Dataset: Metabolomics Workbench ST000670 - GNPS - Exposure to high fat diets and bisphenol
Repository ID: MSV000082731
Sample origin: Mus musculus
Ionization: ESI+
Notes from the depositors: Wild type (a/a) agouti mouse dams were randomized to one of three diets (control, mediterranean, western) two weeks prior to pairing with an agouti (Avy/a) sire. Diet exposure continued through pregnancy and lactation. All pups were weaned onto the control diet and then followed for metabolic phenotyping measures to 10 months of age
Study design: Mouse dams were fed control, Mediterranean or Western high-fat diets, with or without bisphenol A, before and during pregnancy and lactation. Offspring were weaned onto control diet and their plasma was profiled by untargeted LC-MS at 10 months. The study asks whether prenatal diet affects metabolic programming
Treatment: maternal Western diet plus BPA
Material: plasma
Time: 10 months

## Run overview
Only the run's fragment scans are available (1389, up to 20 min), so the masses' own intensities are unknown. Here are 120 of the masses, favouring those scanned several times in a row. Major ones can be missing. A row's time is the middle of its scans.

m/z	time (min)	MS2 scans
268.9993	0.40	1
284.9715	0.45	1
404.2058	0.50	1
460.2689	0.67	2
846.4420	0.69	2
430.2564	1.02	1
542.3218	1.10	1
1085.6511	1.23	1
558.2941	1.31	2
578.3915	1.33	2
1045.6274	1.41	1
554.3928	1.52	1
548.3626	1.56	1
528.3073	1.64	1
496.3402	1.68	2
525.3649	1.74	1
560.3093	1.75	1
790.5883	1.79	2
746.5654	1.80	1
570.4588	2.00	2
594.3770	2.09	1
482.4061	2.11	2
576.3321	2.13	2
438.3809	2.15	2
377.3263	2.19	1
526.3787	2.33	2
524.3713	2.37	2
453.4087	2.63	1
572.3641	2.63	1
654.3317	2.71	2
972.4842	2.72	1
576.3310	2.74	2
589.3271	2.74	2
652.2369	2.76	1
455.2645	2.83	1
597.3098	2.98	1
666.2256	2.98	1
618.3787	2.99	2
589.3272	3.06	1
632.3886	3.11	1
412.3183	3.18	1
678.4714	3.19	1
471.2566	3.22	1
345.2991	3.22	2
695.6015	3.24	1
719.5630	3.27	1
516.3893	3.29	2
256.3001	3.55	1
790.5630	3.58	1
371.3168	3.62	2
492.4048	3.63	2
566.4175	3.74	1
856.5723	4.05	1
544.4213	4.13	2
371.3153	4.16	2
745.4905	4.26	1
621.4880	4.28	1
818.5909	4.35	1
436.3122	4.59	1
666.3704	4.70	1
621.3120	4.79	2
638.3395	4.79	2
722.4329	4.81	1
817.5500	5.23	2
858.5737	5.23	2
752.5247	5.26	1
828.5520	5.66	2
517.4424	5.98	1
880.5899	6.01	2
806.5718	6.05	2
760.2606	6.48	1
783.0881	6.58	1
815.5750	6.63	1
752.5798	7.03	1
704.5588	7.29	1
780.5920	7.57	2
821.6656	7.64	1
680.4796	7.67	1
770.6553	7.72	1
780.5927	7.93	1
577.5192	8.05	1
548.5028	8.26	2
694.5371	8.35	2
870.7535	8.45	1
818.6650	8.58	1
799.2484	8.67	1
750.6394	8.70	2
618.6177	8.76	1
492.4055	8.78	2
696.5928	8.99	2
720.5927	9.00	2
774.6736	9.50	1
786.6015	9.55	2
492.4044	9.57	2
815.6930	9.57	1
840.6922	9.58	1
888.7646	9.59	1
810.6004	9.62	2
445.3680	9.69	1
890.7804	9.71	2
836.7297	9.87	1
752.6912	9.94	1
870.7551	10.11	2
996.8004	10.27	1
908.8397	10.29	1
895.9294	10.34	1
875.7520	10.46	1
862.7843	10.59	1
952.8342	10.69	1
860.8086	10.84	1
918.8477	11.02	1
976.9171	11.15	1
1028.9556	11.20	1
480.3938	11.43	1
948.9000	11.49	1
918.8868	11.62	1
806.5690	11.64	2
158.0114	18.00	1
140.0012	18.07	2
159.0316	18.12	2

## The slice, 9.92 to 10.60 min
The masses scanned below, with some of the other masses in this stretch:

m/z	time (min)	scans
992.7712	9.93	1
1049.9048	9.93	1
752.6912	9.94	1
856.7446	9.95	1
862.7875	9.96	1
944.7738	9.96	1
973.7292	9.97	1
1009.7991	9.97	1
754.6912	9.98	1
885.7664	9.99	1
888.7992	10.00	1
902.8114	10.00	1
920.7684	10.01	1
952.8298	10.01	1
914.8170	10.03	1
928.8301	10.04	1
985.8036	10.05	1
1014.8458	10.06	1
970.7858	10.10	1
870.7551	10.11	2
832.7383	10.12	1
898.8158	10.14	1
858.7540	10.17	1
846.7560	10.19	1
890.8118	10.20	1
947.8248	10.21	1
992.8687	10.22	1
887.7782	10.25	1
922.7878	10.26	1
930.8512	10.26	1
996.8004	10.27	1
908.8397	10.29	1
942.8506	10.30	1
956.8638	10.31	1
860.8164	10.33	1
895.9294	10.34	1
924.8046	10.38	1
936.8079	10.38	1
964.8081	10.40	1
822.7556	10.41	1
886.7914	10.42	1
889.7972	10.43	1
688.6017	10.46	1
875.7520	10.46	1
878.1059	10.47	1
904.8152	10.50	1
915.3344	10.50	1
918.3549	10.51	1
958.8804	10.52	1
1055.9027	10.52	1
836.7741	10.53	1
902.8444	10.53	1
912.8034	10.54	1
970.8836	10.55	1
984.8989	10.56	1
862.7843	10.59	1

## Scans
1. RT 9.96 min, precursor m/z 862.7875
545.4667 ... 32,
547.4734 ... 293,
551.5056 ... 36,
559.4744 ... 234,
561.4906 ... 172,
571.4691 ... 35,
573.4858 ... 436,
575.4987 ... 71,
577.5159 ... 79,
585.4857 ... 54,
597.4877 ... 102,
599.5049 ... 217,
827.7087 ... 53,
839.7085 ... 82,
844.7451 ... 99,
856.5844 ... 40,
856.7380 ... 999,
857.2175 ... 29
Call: Tentative composition C54H104NO6+. A better scan would help confirm this. Much of the strong signal is not assigned to this ion.

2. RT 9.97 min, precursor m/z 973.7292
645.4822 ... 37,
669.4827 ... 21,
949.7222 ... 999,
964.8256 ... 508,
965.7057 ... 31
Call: Composition C63H98NaO6+; not identified further. This ion alone may not settle the call.

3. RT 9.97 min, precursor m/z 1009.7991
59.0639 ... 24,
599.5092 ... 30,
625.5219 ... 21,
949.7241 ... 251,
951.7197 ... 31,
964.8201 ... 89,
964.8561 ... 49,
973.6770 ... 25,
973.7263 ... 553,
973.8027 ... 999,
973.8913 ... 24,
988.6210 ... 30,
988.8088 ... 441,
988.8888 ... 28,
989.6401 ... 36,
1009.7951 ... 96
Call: Composition C65H105N2O6+; not identified further. This ion alone may not settle the call.

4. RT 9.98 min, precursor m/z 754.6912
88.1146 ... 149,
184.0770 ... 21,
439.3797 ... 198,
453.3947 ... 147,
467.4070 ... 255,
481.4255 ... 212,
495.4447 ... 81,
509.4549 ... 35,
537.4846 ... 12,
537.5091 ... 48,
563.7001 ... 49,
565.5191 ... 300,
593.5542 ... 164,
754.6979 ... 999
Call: [M+NH4]+ of TG 43:0, C46H88O6 (rule-based lipid annotation).
Annotated peaks:
439.3797 = C27H51O4+
453.3947 = C28H53O4+
467.4070 = C29H55O4+
481.4255 = C30H57O4+
509.4549 = C32H61O4+
537.4846 = C34H65O4+
565.5191 = C36H69O4+
593.5542 = C38H73O4+
754.6979 = precursor

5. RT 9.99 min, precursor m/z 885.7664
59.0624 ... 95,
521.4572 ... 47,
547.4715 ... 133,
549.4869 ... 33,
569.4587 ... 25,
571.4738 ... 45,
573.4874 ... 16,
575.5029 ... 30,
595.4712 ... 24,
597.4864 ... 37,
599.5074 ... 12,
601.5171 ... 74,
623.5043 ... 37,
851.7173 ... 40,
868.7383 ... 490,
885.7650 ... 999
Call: Tentative composition C55H101N2O6+. Estimated probability 0.65.
Annotated peaks:
521.4572 = C33H61O4+
569.4587 = C37H61O4+
571.4738 = C37H63O4+
595.4712 = C34H63N2O6+
851.7173 = C54H95N2O5+
868.7383 = C55H98NO6+ (NH3 lost)
885.7650 = precursor

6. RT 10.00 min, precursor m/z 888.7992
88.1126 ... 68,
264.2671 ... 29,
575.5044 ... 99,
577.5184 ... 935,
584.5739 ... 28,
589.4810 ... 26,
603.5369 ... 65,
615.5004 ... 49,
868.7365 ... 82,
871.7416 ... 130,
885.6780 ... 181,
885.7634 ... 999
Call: Composition C56H106NO6+; not identified further. A better scan would help confirm this.

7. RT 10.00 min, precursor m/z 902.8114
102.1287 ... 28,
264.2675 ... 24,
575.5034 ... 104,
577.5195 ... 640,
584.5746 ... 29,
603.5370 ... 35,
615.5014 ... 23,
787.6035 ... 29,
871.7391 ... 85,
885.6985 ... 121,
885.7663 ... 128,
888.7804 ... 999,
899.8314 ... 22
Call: Composition C57H108NO6+; not identified further.

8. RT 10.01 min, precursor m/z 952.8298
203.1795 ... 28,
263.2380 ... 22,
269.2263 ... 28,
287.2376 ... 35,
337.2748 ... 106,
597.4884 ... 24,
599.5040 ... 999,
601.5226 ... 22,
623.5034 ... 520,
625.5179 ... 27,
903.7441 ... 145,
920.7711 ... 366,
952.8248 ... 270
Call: Likely formula C61H106O6 ([M+NH4]+, ion C61H110NO6+). Estimated probability 0.95.
Annotated peaks:
337.2748 = C21H37O3+
599.5040 = C39H67O4+
623.5034 = C41H67O4+
952.8248 = precursor

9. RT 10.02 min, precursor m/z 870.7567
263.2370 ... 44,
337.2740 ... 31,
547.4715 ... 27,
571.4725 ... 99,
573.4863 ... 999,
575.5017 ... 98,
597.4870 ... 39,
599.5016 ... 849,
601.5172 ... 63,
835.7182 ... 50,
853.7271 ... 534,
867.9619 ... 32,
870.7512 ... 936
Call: triacylglycerol; TG 52:5; C55H96O6; [M+NH4]+.
Annotated peaks:
263.2370 = C18H31O+
571.4725 = C37H63O4+
573.4863 = C37H65O4+
575.5017 = C37H67O4+
599.5016 = C39H67O4+
601.5172 = C39H69O4+
835.7182 = C55H95O5+ (H2O + NH3 lost)
853.7271 = C55H97O6+ (NH3 lost)
870.7512 = precursor

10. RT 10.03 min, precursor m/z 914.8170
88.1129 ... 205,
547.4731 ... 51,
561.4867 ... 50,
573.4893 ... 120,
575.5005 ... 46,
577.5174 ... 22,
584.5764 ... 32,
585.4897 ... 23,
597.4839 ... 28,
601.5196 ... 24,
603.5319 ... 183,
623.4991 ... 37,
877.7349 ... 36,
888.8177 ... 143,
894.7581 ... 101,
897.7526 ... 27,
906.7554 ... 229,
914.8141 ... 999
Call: Tentative composition C58H108NO6+. Estimated probability 0.75.
Annotated peaks:
547.4731 = C35H63O4+
561.4867 = C36H65O4+
573.4893 = C37H65O4+
575.5005 = C37H67O4+
577.5174 = C37H69O4+
584.5764 = C40H74NO+
585.4897 = C38H65O4+
601.5196 = C39H69O4+
603.5319 = C39H71O4+
888.8177 = C57H108O6+•
914.8141 = precursor

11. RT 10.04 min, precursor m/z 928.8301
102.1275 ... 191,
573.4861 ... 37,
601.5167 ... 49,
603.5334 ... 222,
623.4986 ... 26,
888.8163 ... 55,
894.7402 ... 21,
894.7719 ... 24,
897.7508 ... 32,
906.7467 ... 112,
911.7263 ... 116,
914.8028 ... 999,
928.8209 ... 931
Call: Tentative composition C59H110NO6+. A better scan would help confirm this.

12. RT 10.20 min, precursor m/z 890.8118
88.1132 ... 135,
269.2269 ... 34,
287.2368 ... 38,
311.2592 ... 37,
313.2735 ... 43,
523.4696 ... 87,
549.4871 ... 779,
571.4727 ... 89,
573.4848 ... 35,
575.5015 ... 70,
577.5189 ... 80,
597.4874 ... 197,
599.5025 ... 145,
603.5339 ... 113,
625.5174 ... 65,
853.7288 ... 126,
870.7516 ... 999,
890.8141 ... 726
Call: Tentative composition C56H108NO6+.

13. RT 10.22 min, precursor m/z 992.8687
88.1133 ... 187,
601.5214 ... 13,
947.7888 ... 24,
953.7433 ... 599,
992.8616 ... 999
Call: Tentative composition C64H114NO6+. A better scan would help confirm this.

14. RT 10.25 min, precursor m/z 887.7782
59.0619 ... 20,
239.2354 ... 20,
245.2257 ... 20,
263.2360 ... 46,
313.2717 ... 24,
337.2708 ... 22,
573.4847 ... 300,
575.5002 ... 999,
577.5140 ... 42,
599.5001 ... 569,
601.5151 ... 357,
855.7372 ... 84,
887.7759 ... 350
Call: Tentative composition C55H103N2O6+. This ion alone may not settle the call. Estimated probability 0.71.
Annotated peaks:
263.2360 = C18H31O+
577.5140 = C32H69N2O6+
887.7759 = precursor

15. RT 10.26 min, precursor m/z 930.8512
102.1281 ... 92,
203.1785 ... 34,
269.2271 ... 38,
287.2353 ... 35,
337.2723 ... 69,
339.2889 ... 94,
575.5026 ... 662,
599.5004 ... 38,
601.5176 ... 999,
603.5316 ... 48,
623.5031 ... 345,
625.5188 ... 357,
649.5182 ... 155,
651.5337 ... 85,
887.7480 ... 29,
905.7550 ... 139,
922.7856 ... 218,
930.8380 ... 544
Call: Tentative composition C59H112NO6+. Estimated probability 0.69.
Annotated peaks:
337.2723 = C21H37O3+
339.2889 = C21H39O3+
575.5026 = C37H67O4+
601.5176 = C39H69O4+
603.5316 = C39H71O4+
930.8380 = precursor

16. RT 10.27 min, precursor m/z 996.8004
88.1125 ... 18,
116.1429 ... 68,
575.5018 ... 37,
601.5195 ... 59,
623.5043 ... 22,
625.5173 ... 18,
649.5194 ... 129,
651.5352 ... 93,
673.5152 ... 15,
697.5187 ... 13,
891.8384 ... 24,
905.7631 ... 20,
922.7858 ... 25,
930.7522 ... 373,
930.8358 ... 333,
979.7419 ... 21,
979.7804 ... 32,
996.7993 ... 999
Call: Tentative composition C65H106NO6+. Estimated probability 0.70.
Annotated peaks:
575.5018 = C37H67O4+
601.5195 = C39H69O4+
623.5043 = C41H67O4+
625.5173 = C41H69O4+
649.5194 = C43H69O4+
651.5352 = C43H71O4+
673.5152 = C45H69O4+
905.7631 = C59H101O6+ (C6H5N lost)
930.7522 = C60H100NO6+ (C5H6 lost)
979.7804 = C65H103O6+ (NH3 lost)
996.7993 = precursor

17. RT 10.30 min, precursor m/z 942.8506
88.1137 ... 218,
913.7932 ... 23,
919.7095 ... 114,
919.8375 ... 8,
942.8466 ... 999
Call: Tentative composition C60H112NO6+. A better scan would help confirm this.

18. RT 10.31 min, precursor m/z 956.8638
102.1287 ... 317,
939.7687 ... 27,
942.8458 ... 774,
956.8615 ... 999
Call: Tentative composition C61H114NO6+. A better scan would help confirm this. Estimated probability 0.87.
Annotated peaks:
942.8458 = C60H112NO6+ (CH2 lost)
956.8615 = precursor

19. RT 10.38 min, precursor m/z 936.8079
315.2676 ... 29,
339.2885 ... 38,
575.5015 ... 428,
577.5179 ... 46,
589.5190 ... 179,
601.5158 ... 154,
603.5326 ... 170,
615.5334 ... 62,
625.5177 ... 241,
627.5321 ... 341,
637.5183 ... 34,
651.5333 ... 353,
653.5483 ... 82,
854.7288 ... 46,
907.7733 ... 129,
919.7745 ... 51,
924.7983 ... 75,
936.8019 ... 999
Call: Likely formula C60H102O6 ([M+NH4]+, ion C60H106NO6+). Estimated probability 0.95. Likely class: Glycerolipids.
Annotated peaks:
315.2676 = C22H35O+
339.2885 = C21H39O3+
575.5015 = C37H67O4+
577.5179 = C37H69O4+
589.5190 = C38H69O4+
601.5158 = C39H69O4+
603.5326 = C39H71O4+
615.5334 = C40H71O4+
625.5177 = C41H69O4+
627.5321 = C41H71O4+
637.5183 = C42H69O4+
651.5333 = C43H71O4+
653.5483 = C43H73O4+
854.7288 = C54H96NO6+ (C6H10 lost)
907.7733 = C59H103O6+ (CH3N lost)
919.7745 = C60H103O6+ (NH3 lost)
936.8019 = precursor

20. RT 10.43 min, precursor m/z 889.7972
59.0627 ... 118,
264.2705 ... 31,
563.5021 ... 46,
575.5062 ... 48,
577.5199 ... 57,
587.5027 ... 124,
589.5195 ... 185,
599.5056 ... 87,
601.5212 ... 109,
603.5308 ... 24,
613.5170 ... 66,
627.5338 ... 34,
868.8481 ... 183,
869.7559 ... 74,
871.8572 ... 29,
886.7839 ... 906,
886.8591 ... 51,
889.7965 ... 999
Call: Tentative composition C55H105N2O6+. This ion alone may not settle the call.

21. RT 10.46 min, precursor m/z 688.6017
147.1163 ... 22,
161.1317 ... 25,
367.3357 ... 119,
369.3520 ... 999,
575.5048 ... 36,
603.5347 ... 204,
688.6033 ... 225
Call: Composition C47H78NO2+; not identified further. Estimated probability 1.00.
Annotated peaks:
367.3357 = C27H43+
369.3520 = C27H45+
603.5347 = C42H69NO+•
688.6033 = precursor

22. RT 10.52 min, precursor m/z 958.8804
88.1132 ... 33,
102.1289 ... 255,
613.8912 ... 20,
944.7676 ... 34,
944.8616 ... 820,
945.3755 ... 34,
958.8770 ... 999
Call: Composition C61H116NO6+; not identified further. Estimated probability 0.90. Likely class: Glycerolipids. A better scan would help confirm this.
Annotated peaks:
944.8616 = C60H114NO6+ (CH2 lost)
958.8770 = precursor

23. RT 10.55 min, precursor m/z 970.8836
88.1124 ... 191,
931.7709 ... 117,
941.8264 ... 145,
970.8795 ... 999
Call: Tentative composition C62H116NO6+. A better scan would help confirm this.

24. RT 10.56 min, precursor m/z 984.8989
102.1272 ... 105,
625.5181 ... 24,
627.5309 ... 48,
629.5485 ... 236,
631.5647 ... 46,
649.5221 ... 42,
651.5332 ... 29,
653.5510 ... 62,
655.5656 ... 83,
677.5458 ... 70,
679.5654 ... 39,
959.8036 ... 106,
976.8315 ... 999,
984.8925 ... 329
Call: Tentative composition C63H118NO6+. Much of the strong signal is not assigned to this ion.

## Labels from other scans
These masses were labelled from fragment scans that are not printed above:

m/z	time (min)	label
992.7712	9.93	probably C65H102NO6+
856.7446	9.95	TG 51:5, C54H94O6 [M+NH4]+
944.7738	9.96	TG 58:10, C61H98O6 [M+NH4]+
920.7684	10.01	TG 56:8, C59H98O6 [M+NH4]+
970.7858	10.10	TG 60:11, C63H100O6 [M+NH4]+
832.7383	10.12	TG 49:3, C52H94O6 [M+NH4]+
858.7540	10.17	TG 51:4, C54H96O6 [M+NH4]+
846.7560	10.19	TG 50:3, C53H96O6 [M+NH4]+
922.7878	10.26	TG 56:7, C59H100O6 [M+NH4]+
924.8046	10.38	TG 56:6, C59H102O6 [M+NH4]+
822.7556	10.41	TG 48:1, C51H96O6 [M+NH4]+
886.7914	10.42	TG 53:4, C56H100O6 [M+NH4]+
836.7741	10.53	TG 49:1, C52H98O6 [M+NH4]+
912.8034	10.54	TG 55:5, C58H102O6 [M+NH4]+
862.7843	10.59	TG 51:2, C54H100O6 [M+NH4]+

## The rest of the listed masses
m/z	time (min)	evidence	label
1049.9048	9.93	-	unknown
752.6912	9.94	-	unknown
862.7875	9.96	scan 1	tentatively C54H104NO6+ (the spectrum may be mixed)
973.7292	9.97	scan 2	probably C63H98NaO6+
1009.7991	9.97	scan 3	probably C65H105N2O6+
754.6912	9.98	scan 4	TG 43:0, C46H88O6 [M+NH4]+
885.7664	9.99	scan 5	tentatively C55H101N2O6+
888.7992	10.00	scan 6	probably C56H106NO6+
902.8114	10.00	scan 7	probably C57H108NO6+
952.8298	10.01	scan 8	probably C61H106O6 [M+NH4]+
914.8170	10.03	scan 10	tentatively C58H108NO6+
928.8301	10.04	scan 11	tentatively C59H110NO6+
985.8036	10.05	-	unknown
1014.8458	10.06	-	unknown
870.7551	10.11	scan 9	TG 52:5, C55H96O6 [M+NH4]+
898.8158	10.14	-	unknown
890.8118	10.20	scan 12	tentatively C56H108NO6+
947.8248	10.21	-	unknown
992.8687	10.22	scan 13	tentatively C64H114NO6+
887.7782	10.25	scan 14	tentatively C55H103N2O6+
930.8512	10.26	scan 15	tentatively C59H112NO6+
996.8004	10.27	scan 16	tentatively C65H106NO6+
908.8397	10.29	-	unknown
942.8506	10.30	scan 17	tentatively C60H112NO6+
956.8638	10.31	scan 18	tentatively C61H114NO6+
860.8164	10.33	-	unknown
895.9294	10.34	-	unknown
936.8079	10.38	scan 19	probably C60H102O6 [M+NH4]+
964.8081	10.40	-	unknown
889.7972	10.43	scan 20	tentatively C55H105N2O6+
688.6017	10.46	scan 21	C47H78NO2+
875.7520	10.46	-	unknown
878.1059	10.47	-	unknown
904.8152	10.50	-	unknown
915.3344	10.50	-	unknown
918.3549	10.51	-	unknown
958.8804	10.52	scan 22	probably C61H116NO6+
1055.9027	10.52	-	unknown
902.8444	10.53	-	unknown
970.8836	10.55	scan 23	tentatively C62H116NO6+
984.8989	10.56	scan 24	tentatively C63H118NO6+ (the spectrum may be mixed)